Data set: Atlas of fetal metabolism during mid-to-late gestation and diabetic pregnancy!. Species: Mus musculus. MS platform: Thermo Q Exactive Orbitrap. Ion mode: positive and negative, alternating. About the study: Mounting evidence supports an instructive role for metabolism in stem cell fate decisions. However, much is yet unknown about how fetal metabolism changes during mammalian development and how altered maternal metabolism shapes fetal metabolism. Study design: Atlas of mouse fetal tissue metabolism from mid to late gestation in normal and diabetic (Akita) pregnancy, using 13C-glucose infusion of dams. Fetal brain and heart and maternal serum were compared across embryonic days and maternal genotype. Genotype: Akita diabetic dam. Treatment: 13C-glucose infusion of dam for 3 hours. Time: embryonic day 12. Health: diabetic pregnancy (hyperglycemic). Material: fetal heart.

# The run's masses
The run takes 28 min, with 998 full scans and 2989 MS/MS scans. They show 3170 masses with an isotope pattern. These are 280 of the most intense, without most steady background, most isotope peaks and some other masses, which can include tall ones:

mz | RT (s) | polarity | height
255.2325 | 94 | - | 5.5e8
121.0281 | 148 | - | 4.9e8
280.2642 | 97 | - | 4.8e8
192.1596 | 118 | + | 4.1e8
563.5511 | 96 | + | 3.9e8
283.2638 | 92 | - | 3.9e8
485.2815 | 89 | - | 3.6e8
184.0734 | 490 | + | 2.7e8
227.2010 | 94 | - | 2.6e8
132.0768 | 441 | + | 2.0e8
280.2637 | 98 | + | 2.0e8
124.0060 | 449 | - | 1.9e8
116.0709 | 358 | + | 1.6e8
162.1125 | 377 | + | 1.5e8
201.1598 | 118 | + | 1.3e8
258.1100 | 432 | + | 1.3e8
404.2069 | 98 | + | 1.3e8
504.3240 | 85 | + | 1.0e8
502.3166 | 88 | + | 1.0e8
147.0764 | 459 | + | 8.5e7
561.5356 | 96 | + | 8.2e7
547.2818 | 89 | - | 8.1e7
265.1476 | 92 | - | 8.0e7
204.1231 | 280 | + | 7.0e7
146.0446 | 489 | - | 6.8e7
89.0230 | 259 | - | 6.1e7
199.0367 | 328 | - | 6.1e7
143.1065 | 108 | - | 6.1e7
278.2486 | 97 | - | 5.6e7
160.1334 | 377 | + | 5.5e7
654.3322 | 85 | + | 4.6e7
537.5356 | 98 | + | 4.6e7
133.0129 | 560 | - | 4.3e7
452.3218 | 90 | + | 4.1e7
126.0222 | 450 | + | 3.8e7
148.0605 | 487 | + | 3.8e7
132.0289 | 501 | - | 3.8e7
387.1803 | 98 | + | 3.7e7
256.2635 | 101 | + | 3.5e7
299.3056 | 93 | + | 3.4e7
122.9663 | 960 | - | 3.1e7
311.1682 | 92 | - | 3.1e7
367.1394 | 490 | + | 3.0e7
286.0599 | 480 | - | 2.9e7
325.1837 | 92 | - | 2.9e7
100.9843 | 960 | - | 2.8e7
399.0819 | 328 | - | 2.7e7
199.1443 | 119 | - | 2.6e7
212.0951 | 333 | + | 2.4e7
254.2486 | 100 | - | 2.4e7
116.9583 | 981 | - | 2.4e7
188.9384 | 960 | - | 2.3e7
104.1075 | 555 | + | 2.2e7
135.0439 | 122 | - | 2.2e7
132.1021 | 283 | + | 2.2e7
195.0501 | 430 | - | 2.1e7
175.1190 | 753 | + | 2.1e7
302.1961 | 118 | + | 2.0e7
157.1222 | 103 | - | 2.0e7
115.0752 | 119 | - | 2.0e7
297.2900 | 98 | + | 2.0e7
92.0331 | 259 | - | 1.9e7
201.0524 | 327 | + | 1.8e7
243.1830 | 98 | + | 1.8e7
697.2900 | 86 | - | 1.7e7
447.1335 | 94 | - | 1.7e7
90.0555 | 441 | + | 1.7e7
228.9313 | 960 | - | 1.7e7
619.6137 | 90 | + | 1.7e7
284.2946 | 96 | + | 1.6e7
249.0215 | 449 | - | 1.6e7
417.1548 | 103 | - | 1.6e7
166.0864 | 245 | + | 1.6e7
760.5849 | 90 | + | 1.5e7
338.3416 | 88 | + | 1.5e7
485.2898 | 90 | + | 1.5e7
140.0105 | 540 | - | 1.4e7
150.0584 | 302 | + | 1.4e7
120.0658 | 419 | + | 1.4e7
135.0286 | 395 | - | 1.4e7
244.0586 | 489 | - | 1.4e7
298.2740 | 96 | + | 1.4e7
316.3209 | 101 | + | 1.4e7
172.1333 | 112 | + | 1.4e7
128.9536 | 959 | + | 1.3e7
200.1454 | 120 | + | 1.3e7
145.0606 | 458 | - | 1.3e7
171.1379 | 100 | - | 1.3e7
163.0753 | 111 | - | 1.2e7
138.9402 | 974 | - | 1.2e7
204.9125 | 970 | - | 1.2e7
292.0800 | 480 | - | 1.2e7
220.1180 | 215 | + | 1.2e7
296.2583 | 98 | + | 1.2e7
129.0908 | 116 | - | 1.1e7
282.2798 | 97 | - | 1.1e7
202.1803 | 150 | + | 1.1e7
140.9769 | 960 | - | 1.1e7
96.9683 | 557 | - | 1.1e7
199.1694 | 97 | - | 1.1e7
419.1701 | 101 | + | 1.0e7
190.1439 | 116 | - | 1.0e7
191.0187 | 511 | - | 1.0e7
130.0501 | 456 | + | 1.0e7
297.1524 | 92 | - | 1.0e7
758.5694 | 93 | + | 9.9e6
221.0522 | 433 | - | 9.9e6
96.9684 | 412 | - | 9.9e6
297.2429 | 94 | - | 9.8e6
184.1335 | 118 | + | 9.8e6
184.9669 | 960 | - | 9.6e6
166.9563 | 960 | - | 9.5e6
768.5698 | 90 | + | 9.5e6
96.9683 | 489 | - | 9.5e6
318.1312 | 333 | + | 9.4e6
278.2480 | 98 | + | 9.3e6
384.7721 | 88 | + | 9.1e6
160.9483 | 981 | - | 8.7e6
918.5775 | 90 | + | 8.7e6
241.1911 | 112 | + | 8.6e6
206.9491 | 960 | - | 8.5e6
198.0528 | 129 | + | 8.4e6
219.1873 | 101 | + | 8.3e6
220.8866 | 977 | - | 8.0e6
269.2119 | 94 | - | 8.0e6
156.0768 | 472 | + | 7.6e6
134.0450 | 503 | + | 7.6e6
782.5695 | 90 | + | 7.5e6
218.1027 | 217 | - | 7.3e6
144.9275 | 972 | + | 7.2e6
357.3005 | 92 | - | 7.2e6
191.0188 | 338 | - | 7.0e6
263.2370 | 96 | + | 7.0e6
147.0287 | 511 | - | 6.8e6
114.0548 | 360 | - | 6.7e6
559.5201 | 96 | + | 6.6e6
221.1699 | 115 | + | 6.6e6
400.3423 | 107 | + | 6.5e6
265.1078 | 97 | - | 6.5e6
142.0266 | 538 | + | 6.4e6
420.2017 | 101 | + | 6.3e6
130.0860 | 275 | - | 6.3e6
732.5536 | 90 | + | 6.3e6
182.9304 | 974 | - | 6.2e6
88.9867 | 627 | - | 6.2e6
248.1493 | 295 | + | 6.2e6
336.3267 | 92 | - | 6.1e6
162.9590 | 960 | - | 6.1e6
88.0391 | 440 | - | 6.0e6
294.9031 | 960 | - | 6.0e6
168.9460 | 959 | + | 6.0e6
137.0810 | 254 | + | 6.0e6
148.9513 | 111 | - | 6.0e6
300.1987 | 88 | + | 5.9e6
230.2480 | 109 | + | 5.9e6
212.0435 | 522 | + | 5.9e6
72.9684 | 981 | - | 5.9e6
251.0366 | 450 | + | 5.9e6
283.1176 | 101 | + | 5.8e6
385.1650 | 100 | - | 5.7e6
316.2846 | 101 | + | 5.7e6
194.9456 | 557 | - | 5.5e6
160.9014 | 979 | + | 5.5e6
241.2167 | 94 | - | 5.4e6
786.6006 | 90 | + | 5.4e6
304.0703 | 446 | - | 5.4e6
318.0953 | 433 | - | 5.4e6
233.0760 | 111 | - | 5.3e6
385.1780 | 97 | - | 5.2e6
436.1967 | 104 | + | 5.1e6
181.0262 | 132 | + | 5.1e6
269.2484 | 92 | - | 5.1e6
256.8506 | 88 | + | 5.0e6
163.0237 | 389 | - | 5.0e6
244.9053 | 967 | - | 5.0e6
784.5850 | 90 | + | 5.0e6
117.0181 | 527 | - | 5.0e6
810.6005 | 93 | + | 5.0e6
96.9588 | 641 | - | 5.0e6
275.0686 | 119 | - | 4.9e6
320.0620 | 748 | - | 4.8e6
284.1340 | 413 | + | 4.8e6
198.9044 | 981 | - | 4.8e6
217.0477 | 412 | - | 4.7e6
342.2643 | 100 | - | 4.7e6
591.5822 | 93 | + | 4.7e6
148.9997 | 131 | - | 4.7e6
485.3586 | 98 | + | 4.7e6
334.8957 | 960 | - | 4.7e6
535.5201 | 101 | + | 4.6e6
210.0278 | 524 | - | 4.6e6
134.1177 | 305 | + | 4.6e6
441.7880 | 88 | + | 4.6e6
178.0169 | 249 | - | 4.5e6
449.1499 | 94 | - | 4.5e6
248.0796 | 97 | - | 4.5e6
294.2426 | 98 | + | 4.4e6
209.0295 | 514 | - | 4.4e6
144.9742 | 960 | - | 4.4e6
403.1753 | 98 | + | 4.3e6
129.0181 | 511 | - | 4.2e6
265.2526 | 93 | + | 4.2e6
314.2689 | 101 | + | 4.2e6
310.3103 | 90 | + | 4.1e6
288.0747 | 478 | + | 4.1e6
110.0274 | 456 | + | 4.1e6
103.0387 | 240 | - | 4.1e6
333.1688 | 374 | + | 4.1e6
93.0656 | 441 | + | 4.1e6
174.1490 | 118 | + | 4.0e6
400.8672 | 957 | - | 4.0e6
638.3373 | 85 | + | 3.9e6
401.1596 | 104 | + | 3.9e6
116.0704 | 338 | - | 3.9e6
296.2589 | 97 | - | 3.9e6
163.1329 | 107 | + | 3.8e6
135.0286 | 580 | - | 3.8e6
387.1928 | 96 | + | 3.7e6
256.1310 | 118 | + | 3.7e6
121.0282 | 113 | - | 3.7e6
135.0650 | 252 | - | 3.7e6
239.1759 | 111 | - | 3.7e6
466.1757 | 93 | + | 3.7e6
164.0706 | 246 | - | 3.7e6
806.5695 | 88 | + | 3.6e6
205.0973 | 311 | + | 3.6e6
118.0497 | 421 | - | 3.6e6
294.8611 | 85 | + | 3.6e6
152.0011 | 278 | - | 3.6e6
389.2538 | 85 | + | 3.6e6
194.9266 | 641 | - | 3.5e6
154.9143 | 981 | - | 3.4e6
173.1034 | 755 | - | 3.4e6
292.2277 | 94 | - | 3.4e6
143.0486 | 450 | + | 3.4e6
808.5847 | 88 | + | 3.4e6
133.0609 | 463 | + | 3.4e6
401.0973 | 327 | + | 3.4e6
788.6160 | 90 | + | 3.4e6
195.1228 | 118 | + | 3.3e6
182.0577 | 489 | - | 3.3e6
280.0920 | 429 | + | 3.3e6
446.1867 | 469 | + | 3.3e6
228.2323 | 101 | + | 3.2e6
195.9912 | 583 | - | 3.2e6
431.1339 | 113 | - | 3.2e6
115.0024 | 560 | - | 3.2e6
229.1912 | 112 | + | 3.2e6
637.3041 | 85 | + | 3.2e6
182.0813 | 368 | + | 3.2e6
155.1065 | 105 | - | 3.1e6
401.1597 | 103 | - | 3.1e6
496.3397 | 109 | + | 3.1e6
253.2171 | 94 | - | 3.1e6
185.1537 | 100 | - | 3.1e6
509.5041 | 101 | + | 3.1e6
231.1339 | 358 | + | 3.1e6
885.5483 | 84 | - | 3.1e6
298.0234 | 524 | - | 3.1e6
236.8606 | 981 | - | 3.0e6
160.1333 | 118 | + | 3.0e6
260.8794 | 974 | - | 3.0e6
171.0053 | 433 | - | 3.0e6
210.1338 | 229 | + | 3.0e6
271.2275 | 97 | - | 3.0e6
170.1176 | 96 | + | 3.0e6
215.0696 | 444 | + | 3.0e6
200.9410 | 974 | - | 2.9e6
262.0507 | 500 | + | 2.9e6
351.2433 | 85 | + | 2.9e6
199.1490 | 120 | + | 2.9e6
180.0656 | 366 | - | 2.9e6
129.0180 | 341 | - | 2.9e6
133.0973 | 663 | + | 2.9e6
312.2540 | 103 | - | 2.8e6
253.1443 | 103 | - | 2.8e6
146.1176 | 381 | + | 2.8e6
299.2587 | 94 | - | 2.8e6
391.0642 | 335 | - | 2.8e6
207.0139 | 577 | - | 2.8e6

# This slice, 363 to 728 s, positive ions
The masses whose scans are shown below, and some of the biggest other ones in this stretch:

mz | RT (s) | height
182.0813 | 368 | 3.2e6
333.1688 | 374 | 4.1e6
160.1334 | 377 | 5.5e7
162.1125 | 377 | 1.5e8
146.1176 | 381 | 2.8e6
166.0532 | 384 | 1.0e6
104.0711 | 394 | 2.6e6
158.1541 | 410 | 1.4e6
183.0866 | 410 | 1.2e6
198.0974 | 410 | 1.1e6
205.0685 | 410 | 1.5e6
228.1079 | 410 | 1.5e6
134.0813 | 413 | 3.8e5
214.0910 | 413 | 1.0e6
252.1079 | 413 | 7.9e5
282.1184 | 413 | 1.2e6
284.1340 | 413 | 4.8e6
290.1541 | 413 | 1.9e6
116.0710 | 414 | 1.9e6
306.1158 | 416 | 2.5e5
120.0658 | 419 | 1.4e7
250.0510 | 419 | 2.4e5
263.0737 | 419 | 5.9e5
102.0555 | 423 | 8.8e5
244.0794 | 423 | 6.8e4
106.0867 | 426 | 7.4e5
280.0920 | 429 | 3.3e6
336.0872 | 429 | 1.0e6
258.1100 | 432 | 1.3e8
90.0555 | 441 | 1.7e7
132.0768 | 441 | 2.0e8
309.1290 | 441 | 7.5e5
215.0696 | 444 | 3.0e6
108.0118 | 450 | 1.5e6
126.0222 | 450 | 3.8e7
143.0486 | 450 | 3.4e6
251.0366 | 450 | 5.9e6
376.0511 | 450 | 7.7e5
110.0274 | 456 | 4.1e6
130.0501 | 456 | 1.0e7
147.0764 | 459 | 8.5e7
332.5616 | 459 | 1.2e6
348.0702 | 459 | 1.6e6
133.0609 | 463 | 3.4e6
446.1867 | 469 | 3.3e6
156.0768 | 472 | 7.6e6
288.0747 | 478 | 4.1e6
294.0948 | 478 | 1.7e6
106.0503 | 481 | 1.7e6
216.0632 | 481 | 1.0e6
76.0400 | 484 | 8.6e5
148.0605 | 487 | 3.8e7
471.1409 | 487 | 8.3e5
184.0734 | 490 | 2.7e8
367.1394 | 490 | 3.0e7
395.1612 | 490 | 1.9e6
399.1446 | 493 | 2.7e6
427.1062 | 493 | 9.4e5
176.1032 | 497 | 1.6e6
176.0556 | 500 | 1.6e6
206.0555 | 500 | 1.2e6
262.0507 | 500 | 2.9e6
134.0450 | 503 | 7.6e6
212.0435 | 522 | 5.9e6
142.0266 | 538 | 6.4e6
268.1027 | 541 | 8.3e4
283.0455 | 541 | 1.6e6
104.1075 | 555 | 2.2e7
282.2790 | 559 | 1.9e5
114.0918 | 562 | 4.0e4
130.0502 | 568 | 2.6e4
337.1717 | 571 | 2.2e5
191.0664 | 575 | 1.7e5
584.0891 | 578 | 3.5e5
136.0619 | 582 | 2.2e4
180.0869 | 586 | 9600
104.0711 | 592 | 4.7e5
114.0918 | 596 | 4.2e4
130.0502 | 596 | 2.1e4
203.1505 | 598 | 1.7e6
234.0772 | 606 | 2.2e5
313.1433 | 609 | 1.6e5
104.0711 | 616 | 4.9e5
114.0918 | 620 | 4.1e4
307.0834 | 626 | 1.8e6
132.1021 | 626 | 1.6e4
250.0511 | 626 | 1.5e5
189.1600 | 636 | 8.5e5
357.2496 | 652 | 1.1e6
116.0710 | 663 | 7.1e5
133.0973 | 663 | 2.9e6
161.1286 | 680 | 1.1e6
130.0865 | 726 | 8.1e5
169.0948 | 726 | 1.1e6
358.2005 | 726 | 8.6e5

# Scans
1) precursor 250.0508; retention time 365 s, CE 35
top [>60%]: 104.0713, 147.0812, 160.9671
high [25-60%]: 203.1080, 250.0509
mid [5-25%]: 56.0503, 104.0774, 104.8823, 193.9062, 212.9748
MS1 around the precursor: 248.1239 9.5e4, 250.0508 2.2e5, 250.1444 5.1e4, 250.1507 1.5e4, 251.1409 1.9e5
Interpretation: Tentative composition C7H17KNO4S+. Another ion of the same compound would help confirm this.

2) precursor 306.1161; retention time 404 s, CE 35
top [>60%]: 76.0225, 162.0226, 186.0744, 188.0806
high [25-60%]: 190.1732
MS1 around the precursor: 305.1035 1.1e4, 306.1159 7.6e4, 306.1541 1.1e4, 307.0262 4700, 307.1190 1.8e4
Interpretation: The ion is C10H21NNaO8+. Another ion of the same compound would help confirm this. Some main peaks are unassigned, so the spectrum may be mixed.

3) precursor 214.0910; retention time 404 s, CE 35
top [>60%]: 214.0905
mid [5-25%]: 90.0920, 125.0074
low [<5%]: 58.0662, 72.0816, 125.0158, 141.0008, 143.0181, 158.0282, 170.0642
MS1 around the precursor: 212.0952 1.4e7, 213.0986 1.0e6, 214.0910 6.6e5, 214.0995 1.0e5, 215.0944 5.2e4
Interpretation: Tentative composition C7H18NO4S+. The selected precursor is its M+2 isotope peak.

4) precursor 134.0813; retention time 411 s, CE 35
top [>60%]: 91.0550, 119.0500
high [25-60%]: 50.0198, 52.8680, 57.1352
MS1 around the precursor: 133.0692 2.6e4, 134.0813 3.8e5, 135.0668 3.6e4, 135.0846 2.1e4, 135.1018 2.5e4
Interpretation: Tentative composition C5H12NO3+. Some main peaks are unassigned, so the spectrum may be mixed.

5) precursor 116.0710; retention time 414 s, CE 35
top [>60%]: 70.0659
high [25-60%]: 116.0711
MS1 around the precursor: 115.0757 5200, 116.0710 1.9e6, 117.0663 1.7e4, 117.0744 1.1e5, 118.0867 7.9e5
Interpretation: The ion is C5H10NO2+. A better scan would help confirm this.
Peaks:
m/z 70.0659 C4H8N+ (loss of CH2O2)
m/z 116.0711 precursor
Chance of each structure for C5H9NO2 [M+H]+:
0.29 Proline, O=C(O)C1CCCN1
0.71 none of these

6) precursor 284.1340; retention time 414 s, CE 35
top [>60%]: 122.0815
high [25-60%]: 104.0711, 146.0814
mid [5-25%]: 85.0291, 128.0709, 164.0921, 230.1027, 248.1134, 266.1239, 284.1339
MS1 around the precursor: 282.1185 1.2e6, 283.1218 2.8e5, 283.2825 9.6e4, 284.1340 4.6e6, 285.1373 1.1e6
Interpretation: [M+H]+ of C10H21NO8; probably O=CC(NCC(O)C(O)CO)C(O)C(O)C(O)CO or a near isomer.
Peaks:
m/z 85.0291 C4H5O2+
m/z 104.0711 C4H10NO2+
m/z 122.0815 C4H12NO3+
m/z 128.0709 C6H10NO2+
m/z 146.0814 C6H12NO3+
m/z 164.0921 C6H14NO4+
m/z 230.1027 C10H16NO5+ (loss of 3 H2O)
m/z 248.1134 C10H18NO6+ (loss of 2 H2O)
m/z 266.1239 C10H20NO7+ (loss of H2O)
m/z 284.1339 precursor
Chance of each structure for C10H21NO8 [M+H]+:
0.13 O=CC(NCC(O)C(O)CO)C(O)C(O)C(O)CO
0.06 O=C(CNC(CO)(CO)CO)C(O)C(O)C(O)CO (in silico)
0.81 none of these

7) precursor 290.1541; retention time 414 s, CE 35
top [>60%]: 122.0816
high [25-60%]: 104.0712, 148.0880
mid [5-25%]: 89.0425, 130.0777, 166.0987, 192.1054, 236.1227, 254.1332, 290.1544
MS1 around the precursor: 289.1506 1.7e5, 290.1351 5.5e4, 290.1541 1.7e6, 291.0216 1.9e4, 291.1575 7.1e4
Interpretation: Tentative formulas, best first: C12H24N3O3S+ 0.70. The first would be C12H23N3O3S as [M+H]+. Assuming C12H24N3O3S+: assigned product ions: 254.1332 C12H20N3OS+, 236.1227 C12H18N3S+, 192.1054 C8H18NO2S+, 166.0987 C8H12N3O+, 148.0880 C8H10N3+, 122.0816 C4H12NO3+, 104.0712 C4H10NO2+, 89.0425 C4H9S+. Losses from the precursor: 2 H2O to 254.1332.

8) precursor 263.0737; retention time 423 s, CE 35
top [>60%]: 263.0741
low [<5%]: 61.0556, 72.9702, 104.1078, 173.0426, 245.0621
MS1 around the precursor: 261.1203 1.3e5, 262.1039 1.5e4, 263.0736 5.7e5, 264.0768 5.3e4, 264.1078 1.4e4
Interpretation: Tentative composition C8H16NaO8+. A better scan would help confirm this.

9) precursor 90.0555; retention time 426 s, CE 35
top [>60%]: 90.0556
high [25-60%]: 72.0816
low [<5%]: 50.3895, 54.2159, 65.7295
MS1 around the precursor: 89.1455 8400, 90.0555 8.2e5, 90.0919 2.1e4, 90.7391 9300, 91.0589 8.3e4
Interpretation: The ion is C3H8NO2+. A better scan would help confirm this.

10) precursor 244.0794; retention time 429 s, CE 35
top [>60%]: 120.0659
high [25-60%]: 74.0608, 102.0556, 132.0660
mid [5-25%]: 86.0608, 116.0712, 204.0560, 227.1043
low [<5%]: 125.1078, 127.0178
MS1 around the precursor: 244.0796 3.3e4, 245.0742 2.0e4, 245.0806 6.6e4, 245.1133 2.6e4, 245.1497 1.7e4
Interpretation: Fragments with one fitting formula: 132.0660 C5H10NO3+, 120.0659 C4H10NO3+, 116.0712 C5H10NO2+, 102.0556 C4H8NO2+, 86.0608 C4H8NO+, 74.0608 C3H8NO+.

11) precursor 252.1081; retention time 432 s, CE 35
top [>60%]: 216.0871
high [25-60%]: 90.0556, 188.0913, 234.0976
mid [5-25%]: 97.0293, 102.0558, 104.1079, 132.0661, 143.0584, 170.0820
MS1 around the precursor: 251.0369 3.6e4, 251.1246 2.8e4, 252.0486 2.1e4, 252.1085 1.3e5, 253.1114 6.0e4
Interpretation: Losses from the precursor: H2O to 234.0976, 2 H2O to 216.0871, C6H10O5 to 90.0556. Fragments with one fitting formula: 132.0661 C5H10NO3+, 104.1079 C5H14NO+, 102.0558 C4H8NO2+, 90.0556 C3H8NO2+.

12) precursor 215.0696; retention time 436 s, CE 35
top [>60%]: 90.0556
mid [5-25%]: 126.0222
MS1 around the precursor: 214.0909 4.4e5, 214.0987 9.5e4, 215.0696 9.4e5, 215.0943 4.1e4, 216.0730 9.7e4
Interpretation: Tentative formulas, best first: C5H15N2O5S+ 0.77. The first would be C5H14N2O5S as [M+H]+. Assuming C5H15N2O5S+: peaks explained: 126.0222 C2H8NO3S+, 90.0556 C3H8NO2+.

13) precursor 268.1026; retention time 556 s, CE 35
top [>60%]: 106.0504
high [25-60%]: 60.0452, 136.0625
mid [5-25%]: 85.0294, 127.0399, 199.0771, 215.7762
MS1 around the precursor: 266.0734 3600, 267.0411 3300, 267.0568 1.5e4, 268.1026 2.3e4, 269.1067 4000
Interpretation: Likely formula C10H13N5O4 ([M+H]+, ion C10H14N5O4+).
Peaks:
m/z 60.0452 C2H6NO+
m/z 85.0294 C4H5O2+
m/z 106.0504 C3H8NO3+
m/z 127.0399 C6H7O3+
m/z 136.0625 C5H6N5+
Chance of each structure for C10H13N5O4 [M+H]+:
0.13 Adenosine, Nc1ncnc2c1ncn2C1OC(CO)C(O)C1O
0.05 2-(hydroxymethyl)-5-(2-imino-1H-purin-9-yl)oxolane-3,4-diol, N=c1nc2c(c[nH]1)ncn2C1OC(CO)C(O)C1O
0.82 none of these

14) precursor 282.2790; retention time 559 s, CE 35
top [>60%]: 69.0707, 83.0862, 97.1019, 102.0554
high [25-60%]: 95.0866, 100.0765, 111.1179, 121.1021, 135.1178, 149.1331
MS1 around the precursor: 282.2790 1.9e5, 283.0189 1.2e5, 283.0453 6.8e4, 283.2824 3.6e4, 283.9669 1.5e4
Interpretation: Likely formula C18H35NO ([M+H]+, ion C18H36NO+). Likely class: Fatty Acyls.
Peaks:
m/z 69.0707 C5H9+
m/z 83.0862 C6H11+
m/z 95.0866 C7H11+
m/z 97.1019 C7H13+
m/z 100.0765 C5H10NO+
m/z 111.1179 C8H15+
m/z 121.1021 C9H13+
m/z 135.1178 C10H15+
m/z 149.1331 C11H17+

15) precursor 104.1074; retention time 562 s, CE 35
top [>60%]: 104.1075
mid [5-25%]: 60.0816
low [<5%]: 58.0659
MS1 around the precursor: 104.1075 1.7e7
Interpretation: Tentative composition C5H14NO+.
Peaks:
m/z 58.0659 C3H8N+ (loss of C2H6O)
m/z 60.0816 C3H10N+ (loss of C2H4O)
m/z 104.1075 precursor

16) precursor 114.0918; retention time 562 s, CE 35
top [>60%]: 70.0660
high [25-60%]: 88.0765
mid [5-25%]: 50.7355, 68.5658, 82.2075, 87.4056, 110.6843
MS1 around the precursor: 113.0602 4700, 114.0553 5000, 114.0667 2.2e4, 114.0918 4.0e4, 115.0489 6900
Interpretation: Likely formula C6H11NO ([M+H]+, ion C6H12NO+).
Peaks:
m/z 70.0660 C4H8N+ (loss of C2H4O)
m/z 88.0765 C4H10NO+ (loss of C2H2)
Chance of each structure for C6H13NO2 [M+H-H2O]+:
0.16 4-(2-Hydroxyethyl)morpholine, OCCN1CCOCC1
0.84 none of these

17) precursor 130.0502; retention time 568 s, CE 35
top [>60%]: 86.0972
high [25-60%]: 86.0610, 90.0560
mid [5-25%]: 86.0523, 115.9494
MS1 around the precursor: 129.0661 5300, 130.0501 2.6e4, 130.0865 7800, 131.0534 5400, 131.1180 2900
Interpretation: Losses from the precursor: CO2 to 86.0610. Fragments with one fitting formula: 90.0560 C3H8NO2+, 86.0610 C4H8NO+.

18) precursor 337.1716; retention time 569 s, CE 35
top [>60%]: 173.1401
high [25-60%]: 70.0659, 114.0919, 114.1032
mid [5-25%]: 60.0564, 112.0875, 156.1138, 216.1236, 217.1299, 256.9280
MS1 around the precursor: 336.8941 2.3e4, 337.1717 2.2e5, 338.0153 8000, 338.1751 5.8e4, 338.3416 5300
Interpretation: Tentative composition C12H25N4O7+.
Peaks:
m/z 70.0659 C4H8N+
m/z 112.0875 C5H10N3+
m/z 114.0919 C6H12NO+
m/z 114.1032 C5H12N3+
m/z 156.1138 C7H14N3O+
m/z 173.1401 C7H17N4O+
m/z 216.1236 C10H18NO4+
m/z 217.1299 C8H17N4O3+

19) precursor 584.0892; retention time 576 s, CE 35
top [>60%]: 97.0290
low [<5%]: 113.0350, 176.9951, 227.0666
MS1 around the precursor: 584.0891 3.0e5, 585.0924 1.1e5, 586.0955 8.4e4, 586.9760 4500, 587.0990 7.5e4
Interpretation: Tentatively Uridine diphosphate glucose, O=c1nc(O)ccn1C1OC(COP(=O)(O)OP(=O)(O)OC2OC(CO)C(O)C(O)C2O)C(O)C1O or a related isomer (C15H24N2O17P2, [M+NH4]+). Likely class: Pyrimidine nucleotides.
Peaks:
m/z 97.0290 C5H5O2+

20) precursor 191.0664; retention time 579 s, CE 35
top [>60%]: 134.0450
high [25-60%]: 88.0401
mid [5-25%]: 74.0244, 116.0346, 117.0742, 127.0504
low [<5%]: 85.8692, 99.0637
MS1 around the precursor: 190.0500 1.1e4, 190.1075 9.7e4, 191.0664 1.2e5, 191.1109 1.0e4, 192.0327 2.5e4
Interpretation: [M+H]+ of C6H10N2O5; probably Glycyl-dl-aspartic acid, NCC(=O)NC(CC(=O)O)C(=O)O or a near isomer. Likely class: Carboxylic acids and derivatives.
Peaks:
m/z 74.0244 C2H4NO2+
m/z 88.0401 C3H6NO2+
m/z 116.0346 C4H6NO3+ (loss of C2H5NO2)
m/z 127.0504 C5H7N2O2+ (loss of CH2O2 + H2O)
m/z 134.0450 C4H8NO4+ (loss of C2H3NO)

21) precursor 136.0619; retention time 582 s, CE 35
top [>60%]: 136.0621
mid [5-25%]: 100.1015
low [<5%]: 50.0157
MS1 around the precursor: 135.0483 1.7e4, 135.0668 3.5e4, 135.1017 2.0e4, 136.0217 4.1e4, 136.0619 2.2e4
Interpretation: Tentative composition C5H6N5+. A better scan would help confirm this. The spectrum may be mixed.

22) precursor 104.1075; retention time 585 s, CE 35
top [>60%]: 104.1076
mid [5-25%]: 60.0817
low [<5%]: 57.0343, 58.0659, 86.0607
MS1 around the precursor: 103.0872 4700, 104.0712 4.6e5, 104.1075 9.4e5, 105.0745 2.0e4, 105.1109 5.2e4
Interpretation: [M]+ of C5H14NO, probably Choline, C[N+](C)(C)CCO. Likely class: Organonitrogen compounds.
Peaks:
m/z 57.0343 C3H5O+
m/z 58.0659 C3H8N+ dimethyliminium
m/z 60.0817 C3H10N+ protonated trimethylamine
m/z 104.1076 precursor
Chance of each structure for C5H14NO [M]+:
0.89 Choline, C[N+](C)(C)CCO
0.11 none of these

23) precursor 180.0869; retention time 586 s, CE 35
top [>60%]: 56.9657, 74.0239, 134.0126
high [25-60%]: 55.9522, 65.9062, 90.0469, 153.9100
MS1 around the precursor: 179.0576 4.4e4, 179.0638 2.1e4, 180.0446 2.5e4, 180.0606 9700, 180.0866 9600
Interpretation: Tentative composition C6H14NO5+. A better scan would help confirm this. Some main peaks are unassigned, so the spectrum may be mixed. The spectrum may be mixed.

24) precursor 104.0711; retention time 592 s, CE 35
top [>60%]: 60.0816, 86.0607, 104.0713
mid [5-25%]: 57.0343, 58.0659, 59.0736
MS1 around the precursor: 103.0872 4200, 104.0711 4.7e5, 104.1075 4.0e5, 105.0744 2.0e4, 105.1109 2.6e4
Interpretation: [M+H]+ of C4H9NO2, probably 3-aminoisobutanoic acid, CC(CN)C(=O)O.
Peaks:
m/z 57.0343 C3H5O+ (loss of CH5NO)
m/z 58.0659 C3H8N+ (loss of CH2O2)
m/z 60.0816 C3H10N+ (loss of CO2)
m/z 86.0607 C4H8NO+ (loss of H2O)
m/z 104.0713 precursor
Chance of each structure for C4H9NO2 [M+H]+:
0.73 3-aminoisobutanoic acid, CC(CN)C(=O)O
0.27 none of these

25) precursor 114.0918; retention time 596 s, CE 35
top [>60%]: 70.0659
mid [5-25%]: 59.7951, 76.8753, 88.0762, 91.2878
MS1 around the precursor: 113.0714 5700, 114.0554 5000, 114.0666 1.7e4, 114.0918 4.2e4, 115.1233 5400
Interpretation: The ion is C6H12NO+.
Peaks:
m/z 70.0659 C4H8N+ (loss of C2H4O)
m/z 88.0762 C4H10NO+ (loss of C2H2)
Chance of each structure for C6H11NO [M+H]+:
0.26 2,4,5-trimethyl-2,5-dihydro-1,3-oxazole, CC1=NC(C)OC1C
0.74 none of these

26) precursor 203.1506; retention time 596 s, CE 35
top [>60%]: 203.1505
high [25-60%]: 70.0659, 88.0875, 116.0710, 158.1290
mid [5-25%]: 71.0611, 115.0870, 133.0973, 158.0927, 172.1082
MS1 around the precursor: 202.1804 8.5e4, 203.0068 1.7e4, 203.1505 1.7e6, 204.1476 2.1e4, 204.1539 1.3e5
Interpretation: Tentatively Symmetric dimethylarginine, CN=C(NC)NCCCC(N)C(=O)O (C8H18N4O2, [M+H]+).
Peaks:
m/z 70.0659 C4H8N+
m/z 71.0611 C3H7N2+
m/z 88.0875 C3H10N3+
m/z 115.0870 C5H11N2O+ (loss of C3H8N2O)
m/z 116.0710 C5H10NO2+ (loss of C3H9N3)
m/z 133.0973 C5H13N2O2+ (loss of C3H6N2)
m/z 158.0927 C6H12N3O2+ (loss of C2H7N)
m/z 158.1290 C7H16N3O+ (loss of CH3NO)
m/z 172.1082 C7H14N3O2+ (loss of CH5N)
m/z 203.1505 precursor
Chance of each structure for C8H18N4O2 [M+H]+:
0.53 Symmetric dimethylarginine, CN=C(NC)NCCCC(N)C(=O)O
0.12 N,N-dimethylarginine, [H]N=C(NCCCC(N)C(=O)O)N(C)C
0.35 none of these

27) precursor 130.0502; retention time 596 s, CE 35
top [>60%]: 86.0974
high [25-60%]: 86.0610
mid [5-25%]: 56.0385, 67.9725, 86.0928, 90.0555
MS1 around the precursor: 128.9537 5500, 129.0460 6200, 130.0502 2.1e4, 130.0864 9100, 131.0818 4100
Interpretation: The ion is C5H8NO3+. A better scan would help confirm this. Some main peaks are unassigned, so the spectrum may be mixed.

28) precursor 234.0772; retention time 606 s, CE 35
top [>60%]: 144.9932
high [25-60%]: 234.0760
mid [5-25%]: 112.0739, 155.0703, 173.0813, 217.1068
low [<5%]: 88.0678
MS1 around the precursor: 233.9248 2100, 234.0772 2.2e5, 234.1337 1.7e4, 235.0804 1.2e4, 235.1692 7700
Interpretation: Tentatively C[N+](C)(CCO)CCCS(=O)(=O)[O-] (C7H17NO4S, [M+Na]+).
Peaks:
m/z 112.0739 C4H11NNaO+
m/z 144.9932 C3H6NaO3S+ (loss of C4H11NO)
m/z 234.0760 precursor
Chance of each structure for C7H17NO4S [M+Na]+:
0.59 C[N+](C)(CCO)CCCS(=O)(=O)[O-]
0.41 none of these

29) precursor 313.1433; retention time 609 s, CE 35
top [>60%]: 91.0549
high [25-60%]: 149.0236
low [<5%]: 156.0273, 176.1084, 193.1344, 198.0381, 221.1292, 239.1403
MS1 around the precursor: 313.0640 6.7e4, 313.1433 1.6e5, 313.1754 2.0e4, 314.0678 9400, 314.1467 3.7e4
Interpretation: [M+H]+ of C19H20O4; probably Benzyl butyl phthalate, CCCCOC(=O)c1ccccc1C(=O)OCc1ccccc1 or a near isomer. Likely class: Benzene and substituted derivatives.
Peaks:
m/z 91.0549 C7H7+
m/z 149.0236 C8H5O3+

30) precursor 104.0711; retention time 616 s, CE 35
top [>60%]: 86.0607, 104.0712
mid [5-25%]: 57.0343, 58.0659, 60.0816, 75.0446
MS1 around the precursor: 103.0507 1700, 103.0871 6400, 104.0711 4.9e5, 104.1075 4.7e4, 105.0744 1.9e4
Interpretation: Tentatively 3-aminoisobutanoic acid, CC(CN)C(=O)O (C4H9NO2, [M+H]+).
Peaks:
m/z 57.0343 C3H5O+ (loss of CH5NO)
m/z 58.0659 C3H8N+ (loss of CH2O2)
m/z 60.0816 C3H10N+ (loss of CO2)
m/z 75.0446 C3H7O2+ (loss of CH3N)
m/z 86.0607 C4H8NO+ (loss of H2O)
m/z 104.0712 precursor
Chance of each structure for C4H9NO2 [M+H]+:
0.62 3-aminoisobutanoic acid, CC(CN)C(=O)O
0.38 none of these

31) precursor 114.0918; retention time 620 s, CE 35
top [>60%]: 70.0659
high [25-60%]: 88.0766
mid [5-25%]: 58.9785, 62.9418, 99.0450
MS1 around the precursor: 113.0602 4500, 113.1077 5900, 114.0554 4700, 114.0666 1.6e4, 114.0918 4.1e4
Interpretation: The ion is C6H12NO+.
Peaks:
m/z 70.0659 C4H8N+ (loss of C2H4O)
m/z 88.0766 C4H10NO+ (loss of C2H2)
Chance of each structure for C6H13NO2 [M+H-H2O]+:
0.26 4-(2-Hydroxyethyl)morpholine, OCCN1CCOCC1
0.74 none of these

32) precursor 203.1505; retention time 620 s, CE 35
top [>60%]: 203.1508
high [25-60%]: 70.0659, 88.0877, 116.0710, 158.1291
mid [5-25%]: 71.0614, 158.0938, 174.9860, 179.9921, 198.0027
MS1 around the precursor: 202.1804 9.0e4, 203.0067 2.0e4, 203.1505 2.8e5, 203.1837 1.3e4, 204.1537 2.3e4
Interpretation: Tentatively Symmetric dimethylarginine, CN=C(NC)NCCCC(N)C(=O)O (C8H18N4O2, [M+H]+).
Peaks:
m/z 70.0659 C4H8N+
m/z 71.0614 C3H7N2+
m/z 88.0877 C3H10N3+
m/z 116.0710 C5H10NO2+ (loss of C3H9N3)
m/z 158.0938 C6H12N3O2+ (loss of C2H7N)
m/z 158.1291 C7H16N3O+ (loss of CH3NO)
m/z 203.1508 precursor
Chance of each structure for C8H18N4O2 [M+H]+:
0.52 Symmetric dimethylarginine, CN=C(NC)NCCCC(N)C(=O)O
0.12 N,N-dimethylarginine, [H]N=C(NCCCC(N)C(=O)O)N(C)C
0.36 none of these

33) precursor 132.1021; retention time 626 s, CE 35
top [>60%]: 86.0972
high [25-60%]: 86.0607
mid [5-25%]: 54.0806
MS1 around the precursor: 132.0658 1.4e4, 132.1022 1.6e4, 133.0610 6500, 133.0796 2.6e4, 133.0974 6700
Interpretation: Likely formula C6H13NO2 ([M+H]+, ion C6H14NO2+). The spectrum may be mixed.
Peaks:
m/z 86.0607 C4H8NO+ (loss of C2H6O)
m/z 86.0972 C5H12N+ (loss of CH2O2)
Chance of each structure for C6H13NO2 [M+H]+:
0.27 Isoleucine, CCC(C)C(N)C(=O)O
0.04 Leucine, CC(C)CC(N)C(=O)O
0.69 none of these

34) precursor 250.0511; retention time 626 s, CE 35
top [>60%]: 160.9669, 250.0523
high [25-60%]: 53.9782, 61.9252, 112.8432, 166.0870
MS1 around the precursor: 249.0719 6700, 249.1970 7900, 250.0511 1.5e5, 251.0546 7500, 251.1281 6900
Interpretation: The ion is C7H17KNO4S+. Another ion of the same compound would help confirm this.

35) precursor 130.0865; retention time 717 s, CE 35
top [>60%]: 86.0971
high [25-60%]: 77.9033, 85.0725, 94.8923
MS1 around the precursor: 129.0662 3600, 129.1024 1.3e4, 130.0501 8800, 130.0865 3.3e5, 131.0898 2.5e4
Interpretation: The ion is C6H12NO2+. Some main peaks are unassigned, so the spectrum may be mixed.

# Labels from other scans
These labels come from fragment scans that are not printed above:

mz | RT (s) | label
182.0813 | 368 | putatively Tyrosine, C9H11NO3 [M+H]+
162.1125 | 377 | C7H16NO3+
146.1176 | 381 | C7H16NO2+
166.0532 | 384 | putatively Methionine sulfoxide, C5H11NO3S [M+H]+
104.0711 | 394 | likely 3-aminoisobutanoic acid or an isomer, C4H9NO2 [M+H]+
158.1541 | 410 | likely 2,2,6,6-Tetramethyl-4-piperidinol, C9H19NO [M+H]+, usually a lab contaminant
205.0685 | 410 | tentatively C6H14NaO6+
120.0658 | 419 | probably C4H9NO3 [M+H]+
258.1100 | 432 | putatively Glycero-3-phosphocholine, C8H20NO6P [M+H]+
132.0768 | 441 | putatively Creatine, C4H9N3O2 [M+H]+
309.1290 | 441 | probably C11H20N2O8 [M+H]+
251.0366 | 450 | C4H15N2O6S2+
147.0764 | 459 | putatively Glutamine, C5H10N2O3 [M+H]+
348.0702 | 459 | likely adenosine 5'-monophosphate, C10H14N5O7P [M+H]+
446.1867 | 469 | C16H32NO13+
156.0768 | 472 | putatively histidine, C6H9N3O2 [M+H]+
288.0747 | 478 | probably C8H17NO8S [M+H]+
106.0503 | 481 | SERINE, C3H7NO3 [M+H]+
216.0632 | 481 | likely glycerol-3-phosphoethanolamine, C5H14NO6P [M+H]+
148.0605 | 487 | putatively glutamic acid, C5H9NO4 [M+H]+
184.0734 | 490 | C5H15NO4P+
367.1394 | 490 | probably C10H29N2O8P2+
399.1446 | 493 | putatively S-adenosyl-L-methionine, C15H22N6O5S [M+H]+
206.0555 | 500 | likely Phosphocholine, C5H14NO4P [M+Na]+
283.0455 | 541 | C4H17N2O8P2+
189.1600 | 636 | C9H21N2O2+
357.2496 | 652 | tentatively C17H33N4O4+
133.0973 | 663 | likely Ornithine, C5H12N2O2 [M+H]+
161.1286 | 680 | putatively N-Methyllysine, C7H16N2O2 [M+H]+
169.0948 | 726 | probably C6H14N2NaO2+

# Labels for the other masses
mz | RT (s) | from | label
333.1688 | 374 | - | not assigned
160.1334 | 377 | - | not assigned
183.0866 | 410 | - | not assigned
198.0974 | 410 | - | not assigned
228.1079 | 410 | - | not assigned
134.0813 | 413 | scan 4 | tentatively C5H12NO3+ (the spectrum may be mixed)
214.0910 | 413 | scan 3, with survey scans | probably an isotope peak of 212.0952
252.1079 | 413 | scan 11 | not assigned
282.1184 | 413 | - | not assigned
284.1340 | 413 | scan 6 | likely O=CC(NCC(O)C(O)CO)C(O)C(O)C(O)CO or an isomer, C10H21NO8 [M+H]+
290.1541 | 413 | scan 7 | not assigned
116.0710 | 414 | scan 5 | probably C5H10NO2+
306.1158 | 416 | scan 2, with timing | probably [M+Na]+ of the molecule that gives 284.1340 (likely O=CC(NCC(O)C(O)CO)C(O)C(O)C(O)CO or an isomer)
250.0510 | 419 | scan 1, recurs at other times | tentatively C7H17KNO4S+ (perhaps background, or a peak's tail)
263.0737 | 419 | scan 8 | tentatively C8H16NaO8+
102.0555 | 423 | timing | probably [M+H-H2O]+ of the molecule that gives 120.0658 (C4H9NO3)
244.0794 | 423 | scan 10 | not assigned
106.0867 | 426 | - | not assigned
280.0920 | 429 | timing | probably [M+Na]+ of the molecule that gives 258.1100 (putatively Glycero-3-phosphocholine)
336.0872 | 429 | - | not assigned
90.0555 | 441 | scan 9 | probably C3H8NO2+
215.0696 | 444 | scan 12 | not assigned
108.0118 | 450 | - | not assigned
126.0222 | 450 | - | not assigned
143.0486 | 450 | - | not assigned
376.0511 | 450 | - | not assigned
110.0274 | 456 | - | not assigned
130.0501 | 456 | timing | probably [M+H-NH3]+ of the molecule that gives 147.0764 (putatively Glutamine)
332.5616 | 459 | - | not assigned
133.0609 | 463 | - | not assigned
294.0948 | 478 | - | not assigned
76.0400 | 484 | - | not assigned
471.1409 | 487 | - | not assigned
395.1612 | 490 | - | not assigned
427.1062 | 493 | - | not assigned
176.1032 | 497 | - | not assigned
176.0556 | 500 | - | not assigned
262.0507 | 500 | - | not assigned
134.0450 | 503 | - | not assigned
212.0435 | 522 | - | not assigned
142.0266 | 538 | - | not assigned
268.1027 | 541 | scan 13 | probably C10H13N5O4 [M+H]+
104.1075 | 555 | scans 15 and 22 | likely Choline, C5H14NO [M]+
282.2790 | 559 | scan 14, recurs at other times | probably C18H35NO [M+H]+ (perhaps background, or a peak's tail)
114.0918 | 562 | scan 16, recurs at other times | probably C6H11NO [M+H]+ (perhaps background, or a peak's tail)
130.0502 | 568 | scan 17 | not assigned
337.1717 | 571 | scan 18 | tentatively C12H25N4O7+
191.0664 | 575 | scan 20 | likely Glycyl-dl-aspartic acid or an isomer, C6H10N2O5 [M+H]+
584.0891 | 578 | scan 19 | tentatively Uridine diphosphate glucose or an isomer, C15H24N2O17P2 [M+NH4]+
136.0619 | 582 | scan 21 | tentatively C5H6N5+ (the spectrum may be mixed)
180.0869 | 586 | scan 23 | tentatively C6H14NO5+ (the spectrum may be mixed)
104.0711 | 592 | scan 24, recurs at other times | likely 3-aminoisobutanoic acid, C4H9NO2 [M+H]+ (perhaps background, or a peak's tail)
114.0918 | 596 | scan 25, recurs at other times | C6H12NO+ (perhaps background, or a peak's tail)
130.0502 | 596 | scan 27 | probably C5H8NO3+ (the spectrum may be mixed)
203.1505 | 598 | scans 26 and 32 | tentatively Symmetric dimethylarginine, C8H18N4O2 [M+H]+
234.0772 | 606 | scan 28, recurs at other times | tentatively C[N+](C)(CCO)CCCS(=O)(=O)[O-], C7H17NO4S [M+Na]+, usually a lab contaminant (perhaps background, or a peak's tail)
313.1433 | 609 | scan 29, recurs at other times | likely Benzyl butyl phthalate or an isomer, C19H20O4 [M+H]+, usually a lab contaminant (perhaps background, or a peak's tail)
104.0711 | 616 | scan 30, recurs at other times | tentatively 3-aminoisobutanoic acid, C4H9NO2 [M+H]+ (perhaps background, or a peak's tail)
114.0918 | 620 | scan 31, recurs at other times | C6H12NO+ (perhaps background, or a peak's tail)
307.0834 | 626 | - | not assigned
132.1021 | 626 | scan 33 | probably C6H13NO2 [M+H]+ (the spectrum may be mixed)
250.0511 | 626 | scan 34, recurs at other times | probably C7H17KNO4S+ (perhaps background, or a peak's tail)
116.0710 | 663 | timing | probably [M+H-NH3]+ of the molecule that gives 133.0973 (likely Ornithine)
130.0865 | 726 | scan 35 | probably C6H12NO2+ (the spectrum may be mixed)
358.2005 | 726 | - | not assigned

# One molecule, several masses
- At 413 s, 2 masses probably come from one molecule, likely O=CC(NCC(O)C(O)CO)C(O)C(O)C(O)CO or an isomer (C10H21NO8): 284.1340 [M+H]+ and 306.1158 [M+Na]+.
- At 419 s, 2 masses probably come from one molecule, C4H9NO3: 120.0658 [M+H]+ and 102.0555 [M+H-H2O]+.
- At 432 s, 2 masses probably come from one molecule, putatively Glycero-3-phosphocholine (C8H20NO6P): 258.1100 [M+H]+ and 280.0920 [M+Na]+.
- At 459 s, 2 masses probably come from one molecule, putatively Glutamine (C5H10N2O3): 147.0764 [M+H]+ and 130.0501 [M+H-NH3]+.
- At 663 s, 2 masses probably come from one molecule, likely Ornithine (C5H12N2O2): 133.0973 [M+H]+ and 116.0710 [M+H-NH3]+.